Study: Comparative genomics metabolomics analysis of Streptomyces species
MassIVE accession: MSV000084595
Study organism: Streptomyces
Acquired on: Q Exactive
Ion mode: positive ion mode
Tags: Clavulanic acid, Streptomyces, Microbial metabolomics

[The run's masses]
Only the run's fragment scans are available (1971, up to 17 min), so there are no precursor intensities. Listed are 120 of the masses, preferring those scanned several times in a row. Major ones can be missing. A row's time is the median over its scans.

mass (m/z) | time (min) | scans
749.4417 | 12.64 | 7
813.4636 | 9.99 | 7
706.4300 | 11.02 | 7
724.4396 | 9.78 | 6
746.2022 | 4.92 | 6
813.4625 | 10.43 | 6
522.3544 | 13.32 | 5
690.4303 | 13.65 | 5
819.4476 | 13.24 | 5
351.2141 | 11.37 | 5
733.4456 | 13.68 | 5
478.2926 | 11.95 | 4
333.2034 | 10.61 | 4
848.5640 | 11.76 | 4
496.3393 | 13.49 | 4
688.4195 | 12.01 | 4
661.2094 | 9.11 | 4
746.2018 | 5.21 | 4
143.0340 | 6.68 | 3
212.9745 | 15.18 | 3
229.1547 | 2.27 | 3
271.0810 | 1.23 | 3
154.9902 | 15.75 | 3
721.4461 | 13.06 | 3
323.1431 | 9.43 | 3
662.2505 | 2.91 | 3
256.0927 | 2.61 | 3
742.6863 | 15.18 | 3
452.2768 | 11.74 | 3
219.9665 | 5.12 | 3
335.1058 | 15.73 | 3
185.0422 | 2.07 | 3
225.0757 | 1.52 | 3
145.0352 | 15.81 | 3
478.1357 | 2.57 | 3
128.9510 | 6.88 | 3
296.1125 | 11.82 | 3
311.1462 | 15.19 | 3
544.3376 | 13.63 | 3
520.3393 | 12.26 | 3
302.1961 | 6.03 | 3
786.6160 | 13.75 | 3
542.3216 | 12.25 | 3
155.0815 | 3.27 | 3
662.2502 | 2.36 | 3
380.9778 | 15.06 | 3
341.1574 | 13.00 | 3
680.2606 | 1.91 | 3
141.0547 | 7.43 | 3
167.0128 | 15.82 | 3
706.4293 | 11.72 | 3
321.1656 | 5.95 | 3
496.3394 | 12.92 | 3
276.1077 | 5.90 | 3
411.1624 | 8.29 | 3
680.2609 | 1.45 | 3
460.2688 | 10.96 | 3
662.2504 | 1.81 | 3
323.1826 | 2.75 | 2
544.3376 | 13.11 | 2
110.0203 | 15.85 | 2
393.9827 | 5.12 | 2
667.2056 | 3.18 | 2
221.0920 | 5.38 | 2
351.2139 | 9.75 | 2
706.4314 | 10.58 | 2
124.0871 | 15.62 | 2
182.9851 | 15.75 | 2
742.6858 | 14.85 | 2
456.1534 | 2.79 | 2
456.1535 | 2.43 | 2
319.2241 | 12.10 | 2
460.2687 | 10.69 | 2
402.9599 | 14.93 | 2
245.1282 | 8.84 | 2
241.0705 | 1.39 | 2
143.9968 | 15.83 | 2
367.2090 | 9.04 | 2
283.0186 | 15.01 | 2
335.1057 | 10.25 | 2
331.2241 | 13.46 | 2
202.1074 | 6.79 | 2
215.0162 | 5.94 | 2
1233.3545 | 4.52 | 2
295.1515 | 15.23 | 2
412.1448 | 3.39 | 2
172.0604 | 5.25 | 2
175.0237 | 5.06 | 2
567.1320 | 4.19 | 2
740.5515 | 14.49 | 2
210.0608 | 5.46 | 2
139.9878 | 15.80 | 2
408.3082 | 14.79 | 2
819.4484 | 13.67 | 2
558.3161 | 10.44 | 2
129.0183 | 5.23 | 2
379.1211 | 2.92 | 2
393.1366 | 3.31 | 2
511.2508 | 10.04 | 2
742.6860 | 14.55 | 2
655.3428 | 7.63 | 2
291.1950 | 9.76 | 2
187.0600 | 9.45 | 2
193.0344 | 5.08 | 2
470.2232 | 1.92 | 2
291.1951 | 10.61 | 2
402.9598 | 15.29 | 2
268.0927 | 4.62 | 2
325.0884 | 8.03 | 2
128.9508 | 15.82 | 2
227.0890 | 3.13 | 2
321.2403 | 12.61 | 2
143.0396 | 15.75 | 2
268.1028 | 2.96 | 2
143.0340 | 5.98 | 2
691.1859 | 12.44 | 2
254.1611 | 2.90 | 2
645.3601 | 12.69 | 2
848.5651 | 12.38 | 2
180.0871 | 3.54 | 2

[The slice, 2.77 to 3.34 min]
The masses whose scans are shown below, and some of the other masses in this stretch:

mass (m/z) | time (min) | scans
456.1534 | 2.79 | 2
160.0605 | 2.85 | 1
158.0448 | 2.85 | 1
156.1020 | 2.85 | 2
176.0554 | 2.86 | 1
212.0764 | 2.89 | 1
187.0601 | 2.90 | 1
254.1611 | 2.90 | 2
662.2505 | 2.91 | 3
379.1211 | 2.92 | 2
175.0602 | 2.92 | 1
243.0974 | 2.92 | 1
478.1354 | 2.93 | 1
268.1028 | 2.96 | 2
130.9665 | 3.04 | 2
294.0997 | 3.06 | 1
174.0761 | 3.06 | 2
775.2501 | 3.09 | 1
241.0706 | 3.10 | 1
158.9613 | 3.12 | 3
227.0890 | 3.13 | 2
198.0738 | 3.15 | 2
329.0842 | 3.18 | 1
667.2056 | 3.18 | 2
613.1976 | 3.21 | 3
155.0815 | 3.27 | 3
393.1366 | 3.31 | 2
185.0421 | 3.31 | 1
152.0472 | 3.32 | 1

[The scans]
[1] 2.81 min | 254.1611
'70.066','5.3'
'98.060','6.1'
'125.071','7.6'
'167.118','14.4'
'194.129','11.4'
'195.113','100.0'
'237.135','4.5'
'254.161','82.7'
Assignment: [M+H]+ of C11H19N5O2; a weak lead is Verpacamide A, NC(N)=NCCCC1NC(=O)C2CCCN2C1=O or something close to it. Likely class: Carboxylic acids and derivatives.
Peak assignments: 254.161 precursor; 237.135 C11H17N4O2+ (loss of NH3); 195.113 C10H15N2O2+ (loss of CH5N3); 194.129 C10H16N3O+ (loss of CH4N2O); 167.118 C9H15N2O+ (loss of C2H5N3O); 125.071 C6H9N2O+ (loss of C5H11N3O); 98.060 C5H8NO+ (loss of C6H12N4O); 70.066 C4H8N+ (loss of C7H12N4O2)

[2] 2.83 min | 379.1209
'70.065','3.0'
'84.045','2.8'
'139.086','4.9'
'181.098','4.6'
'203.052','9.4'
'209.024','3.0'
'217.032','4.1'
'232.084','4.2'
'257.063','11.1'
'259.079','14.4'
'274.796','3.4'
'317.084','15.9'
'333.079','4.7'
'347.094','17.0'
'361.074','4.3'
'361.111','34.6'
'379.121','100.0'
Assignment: C13H24NaO11+; most likely C13H24O11 as [M+Na]+. No structure assigned.
Peak assignments: 379.121 precursor; 361.111 C13H22NaO10+ (loss of H2O); 333.079 C11H18NaO10+ (loss of C2H6O); 317.084 C11H18NaO9+ (loss of C2H6O2); 259.079 C9H16NaO7+ (loss of C4H8O4); 217.032 C6H10NaO7+ (loss of C7H14O4)

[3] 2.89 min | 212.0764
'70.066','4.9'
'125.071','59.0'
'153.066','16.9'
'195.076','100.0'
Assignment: Tentative composition C6H14NO7+. This spectrum alone may not be enough to confirm it. Some main peaks are unassigned, so the spectrum may be mixed.

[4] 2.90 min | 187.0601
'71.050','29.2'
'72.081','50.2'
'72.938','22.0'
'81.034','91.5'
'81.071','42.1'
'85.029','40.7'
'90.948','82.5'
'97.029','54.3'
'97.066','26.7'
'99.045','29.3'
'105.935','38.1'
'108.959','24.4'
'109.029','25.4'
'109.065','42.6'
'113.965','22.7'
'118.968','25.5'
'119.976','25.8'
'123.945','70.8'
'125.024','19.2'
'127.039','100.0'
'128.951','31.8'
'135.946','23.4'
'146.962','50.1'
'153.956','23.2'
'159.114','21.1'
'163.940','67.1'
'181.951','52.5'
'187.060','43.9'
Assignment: Composition C8H11O5+; not identified further. Some main peaks are unassigned, so the spectrum may be mixed.

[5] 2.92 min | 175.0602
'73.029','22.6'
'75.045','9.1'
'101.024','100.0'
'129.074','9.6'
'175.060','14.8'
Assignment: Composition C7H11O5+; not identified further.
Peak assignments: 175.060 precursor; 101.024 C4H5O3+ (loss of C3H6O2); 75.045 C3H7O2+ (loss of C4H4O3); 73.029 C3H5O2+ (loss of C4H6O3)

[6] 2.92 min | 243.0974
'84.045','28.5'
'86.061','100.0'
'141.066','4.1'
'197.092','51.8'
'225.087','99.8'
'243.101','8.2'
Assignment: C10H15N2O5+; most likely C10H14N2O5 as [M+H]+. No structure assigned. Likely class: Carboxylic acids and derivatives.
Structure candidates for C10H14N2O5 [M+H]+, most likely first: O=C(O)CCC1NC(=O)C2CC(O)CN2C1=O (in silico), p=20%; not listed, p=80%
Peak assignments: 243.101 precursor; 225.087 C10H13N2O4+ (loss of H2O); 197.092 C9H13N2O3+ (loss of CH2O2); 141.066 C6H9N2O2+ (loss of C4H6O3); 86.061 C4H8NO+ (loss of C6H7NO4); 84.045 C4H6NO+ (loss of C6H9NO4)

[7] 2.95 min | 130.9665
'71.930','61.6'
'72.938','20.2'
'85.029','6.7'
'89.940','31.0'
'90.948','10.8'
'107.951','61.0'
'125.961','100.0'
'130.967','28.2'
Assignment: Likely inorganic or metal-containing ion.

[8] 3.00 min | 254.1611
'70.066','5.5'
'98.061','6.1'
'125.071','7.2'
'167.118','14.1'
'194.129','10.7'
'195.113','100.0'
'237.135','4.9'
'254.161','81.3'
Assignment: [M+H]+ of C11H19N5O2; a weak lead is Verpacamide A, NC(N)=NCCCC1NC(=O)C2CCCN2C1=O or something close to it. Likely class: Carboxylic acids and derivatives.
Peak assignments: 254.161 precursor; 237.135 C11H17N4O2+ (loss of NH3); 195.113 C10H15N2O2+ (loss of CH5N3); 194.129 C10H16N3O+ (loss of CH4N2O); 167.118 C9H15N2O+ (loss of C2H5N3O); 125.071 C6H9N2O+ (loss of C5H11N3O); 98.061 C5H8NO+ (loss of C6H12N4O); 70.066 C4H8N+ (loss of C7H12N4O2)

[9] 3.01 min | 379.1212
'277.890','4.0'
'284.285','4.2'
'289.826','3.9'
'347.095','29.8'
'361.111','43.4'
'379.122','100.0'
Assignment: C13H24NaO11+; most likely C13H24O11 as [M+Na]+. No structure assigned.
Structure candidates for C13H24O11 [M+Na]+, most likely first: 4-O-Methylgalactinol, COC1C(O)C(O)C(O)C(O)C1OC1OC(CO)C(O)C(O)C1O, p=12%; COC1(C2OC(CO)C(O)C(O)C2O)OC(CO)C(O)C(O)C1O, p=5%; COC1OC(CO)C(O)C(O)C1(O)C1(O)COC(CO)C(O)C1O, p=4%; COC1OC(CO)C(O)(C2(O)COC(CO)C(O)C2O)C(O)C1O, p=3%; not listed, p=76%
Peak assignments: 379.122 precursor; 361.111 C13H22NaO10+ (loss of H2O); 347.095 C12H20NaO10+ (loss of CH4O)

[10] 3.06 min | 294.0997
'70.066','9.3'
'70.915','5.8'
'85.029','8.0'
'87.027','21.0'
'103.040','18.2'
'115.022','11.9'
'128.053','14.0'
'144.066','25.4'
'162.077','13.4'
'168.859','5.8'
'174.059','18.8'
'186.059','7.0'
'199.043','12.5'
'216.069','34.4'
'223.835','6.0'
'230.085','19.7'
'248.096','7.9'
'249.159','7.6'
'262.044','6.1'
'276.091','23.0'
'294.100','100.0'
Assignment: Tentative composition C11H20NO6S+.
Peak assignments: 294.100 precursor; 276.091 C11H18NO5S+ (loss of H2O); 248.096 C10H18NO4S+ (loss of CH2O2); 230.085 C10H16NO3S+ (loss of CH2O2 + H2O); 216.069 C9H14NO3S+ (loss of C2H6O3); 199.043 C9H11O3S+; 186.059 C8H12NO2S+ (loss of C3H8O4); 174.059 C7H12NO2S+ (loss of C4H8O4); 162.077 C6H12NO4+ (loss of C5H8O2S); 144.066 C6H10NO3+ (loss of C5H10O3S); 128.053 C6H10NS+ (loss of C5H10O6); 115.022 C5H7OS+ (loss of C6H13NO5); 103.040 C4H7O3+ (loss of C7H13NO3S); 87.027 C4H7S+; 85.029 C4H5O2+; 70.066 C4H8N+

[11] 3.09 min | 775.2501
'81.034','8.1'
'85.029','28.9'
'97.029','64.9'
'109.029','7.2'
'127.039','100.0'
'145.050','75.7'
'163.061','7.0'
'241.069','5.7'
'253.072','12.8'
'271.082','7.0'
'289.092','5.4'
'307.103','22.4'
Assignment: Tentative composition C30H47O23+.
Structure candidates, most likely first: OCC1OC(OC2C3COC2C(O)C(OC2C(O)C(CO)OC(OC4C5COC4C(O)C(O)O5)C2O)O3)C(O)C(OC2OC3COC(C3O)C2O)C1O as [M+H]+, p=18%; OCC1OC(OC2C3COC2C(O)C(OC2C(O)C(CO)OC(OC4C5COC4C(O)C(OC4C(O)C(O)OC(CO)C4O)O5)C2O)O3)C(O)C(O)C1O as [M+H-H2O]+, p=5%; not listed, p=77%
Peak assignments: 307.103 C12H19O9+; 289.092 C12H17O8+; 271.082 C12H15O7+; 253.072 C12H13O6+; 163.061 C6H11O5+; 145.050 C6H9O4+; 127.039 C6H7O3+; 109.029 C6H5O2+; 97.029 C5H5O2+; 85.029 C4H5O2+; 81.034 C5H5O+

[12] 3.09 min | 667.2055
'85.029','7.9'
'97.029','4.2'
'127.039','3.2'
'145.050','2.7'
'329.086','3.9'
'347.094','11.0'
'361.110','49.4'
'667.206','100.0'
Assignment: Small ions: 145.050 C6H9O4+, 127.039 C6H7O3+, 97.029 C5H5O2+, 85.029 C4H5O2+.

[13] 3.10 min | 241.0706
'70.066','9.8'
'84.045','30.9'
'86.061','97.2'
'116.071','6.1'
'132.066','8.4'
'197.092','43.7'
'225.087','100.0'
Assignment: Tentative composition C11H13O6+. This ion alone may not settle the call. Some main peaks are unassigned, so the spectrum may be mixed.

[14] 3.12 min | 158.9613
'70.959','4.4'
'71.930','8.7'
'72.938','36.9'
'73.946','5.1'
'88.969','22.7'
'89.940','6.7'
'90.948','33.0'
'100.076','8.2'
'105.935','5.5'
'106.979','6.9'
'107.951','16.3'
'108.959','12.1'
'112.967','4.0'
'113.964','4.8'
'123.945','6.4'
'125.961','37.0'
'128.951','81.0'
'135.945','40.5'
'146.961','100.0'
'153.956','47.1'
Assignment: Likely salt cluster ion.

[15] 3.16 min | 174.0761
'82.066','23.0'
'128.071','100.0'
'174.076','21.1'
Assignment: C7H12NO4+; most likely C7H11NO4 as [M+H]+. No structure assigned. Likely class: Carboxylic acids and derivatives.
Peak assignments: 174.076 precursor; 128.071 C6H10NO2+ (loss of CH2O2); 82.066 C5H8N+ (loss of C2H4O4)

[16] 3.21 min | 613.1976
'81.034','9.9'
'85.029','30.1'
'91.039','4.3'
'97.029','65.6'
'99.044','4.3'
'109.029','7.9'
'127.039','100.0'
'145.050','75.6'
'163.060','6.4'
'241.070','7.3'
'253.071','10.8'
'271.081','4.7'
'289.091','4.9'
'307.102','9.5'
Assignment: Tentative composition C24H37O18+.
Peak assignments: 271.081 C12H15O7+; 253.071 C12H13O6+; 241.070 C11H13O6+; 163.060 C6H11O5+; 145.050 C6H9O4+; 127.039 C6H7O3+; 109.029 C6H5O2+; 99.044 C5H7O2+; 97.029 C5H5O2+; 91.039 C3H7O3+; 85.029 C4H5O2+; 81.034 C5H5O+

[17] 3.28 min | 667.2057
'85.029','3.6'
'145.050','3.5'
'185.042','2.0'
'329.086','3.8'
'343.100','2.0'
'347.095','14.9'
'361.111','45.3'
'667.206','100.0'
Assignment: Ranked ion formulas (unconfirmed): C25H40NaO19+ 0.47. Small ions: 145.050 C6H9O4+.

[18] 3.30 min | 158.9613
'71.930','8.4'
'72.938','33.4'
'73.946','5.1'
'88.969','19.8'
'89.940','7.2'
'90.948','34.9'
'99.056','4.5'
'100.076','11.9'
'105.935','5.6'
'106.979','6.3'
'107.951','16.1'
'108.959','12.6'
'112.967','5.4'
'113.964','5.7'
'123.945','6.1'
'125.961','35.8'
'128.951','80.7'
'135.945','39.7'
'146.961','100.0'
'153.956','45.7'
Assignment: Likely salt cluster ion.

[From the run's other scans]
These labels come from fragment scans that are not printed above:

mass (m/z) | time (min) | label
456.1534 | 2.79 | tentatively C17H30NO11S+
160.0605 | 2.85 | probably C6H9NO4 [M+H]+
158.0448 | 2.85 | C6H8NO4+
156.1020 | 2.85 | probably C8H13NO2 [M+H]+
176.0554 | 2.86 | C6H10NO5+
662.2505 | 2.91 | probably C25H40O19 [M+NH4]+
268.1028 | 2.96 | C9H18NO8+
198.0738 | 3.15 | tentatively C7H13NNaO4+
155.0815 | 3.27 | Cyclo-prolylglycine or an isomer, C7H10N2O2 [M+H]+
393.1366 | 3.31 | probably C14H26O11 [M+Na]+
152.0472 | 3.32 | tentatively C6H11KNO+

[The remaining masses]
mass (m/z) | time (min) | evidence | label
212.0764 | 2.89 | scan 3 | tentatively C6H14NO7+ (the spectrum may be mixed)
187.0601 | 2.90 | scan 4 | probably C8H11O5+ (the spectrum may be mixed)
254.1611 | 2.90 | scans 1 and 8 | tentatively Verpacamide A or an isomer, C11H19N5O2 [M+H]+
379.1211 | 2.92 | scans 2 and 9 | probably C13H24O11 [M+Na]+
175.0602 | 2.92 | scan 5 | C7H11O5+
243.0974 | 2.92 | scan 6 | probably C10H14N2O5 [M+H]+
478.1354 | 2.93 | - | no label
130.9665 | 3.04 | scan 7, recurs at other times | probably an inorganic or metal-containing ion (perhaps background, or a peak's tail)
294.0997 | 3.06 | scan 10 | tentatively C11H20NO6S+
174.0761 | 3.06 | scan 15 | probably C7H11NO4 [M+H]+
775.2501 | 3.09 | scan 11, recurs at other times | tentatively C30H47O23+ (perhaps background, or a peak's tail)
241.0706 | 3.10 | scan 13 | tentatively C11H13O6+ (the spectrum may be mixed)
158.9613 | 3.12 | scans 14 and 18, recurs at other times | probably a salt cluster ion (perhaps background, or a peak's tail)
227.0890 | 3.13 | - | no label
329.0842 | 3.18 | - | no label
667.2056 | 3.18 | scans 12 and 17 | no label
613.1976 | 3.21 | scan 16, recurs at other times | tentatively C24H37O18+ (perhaps background, or a peak's tail)
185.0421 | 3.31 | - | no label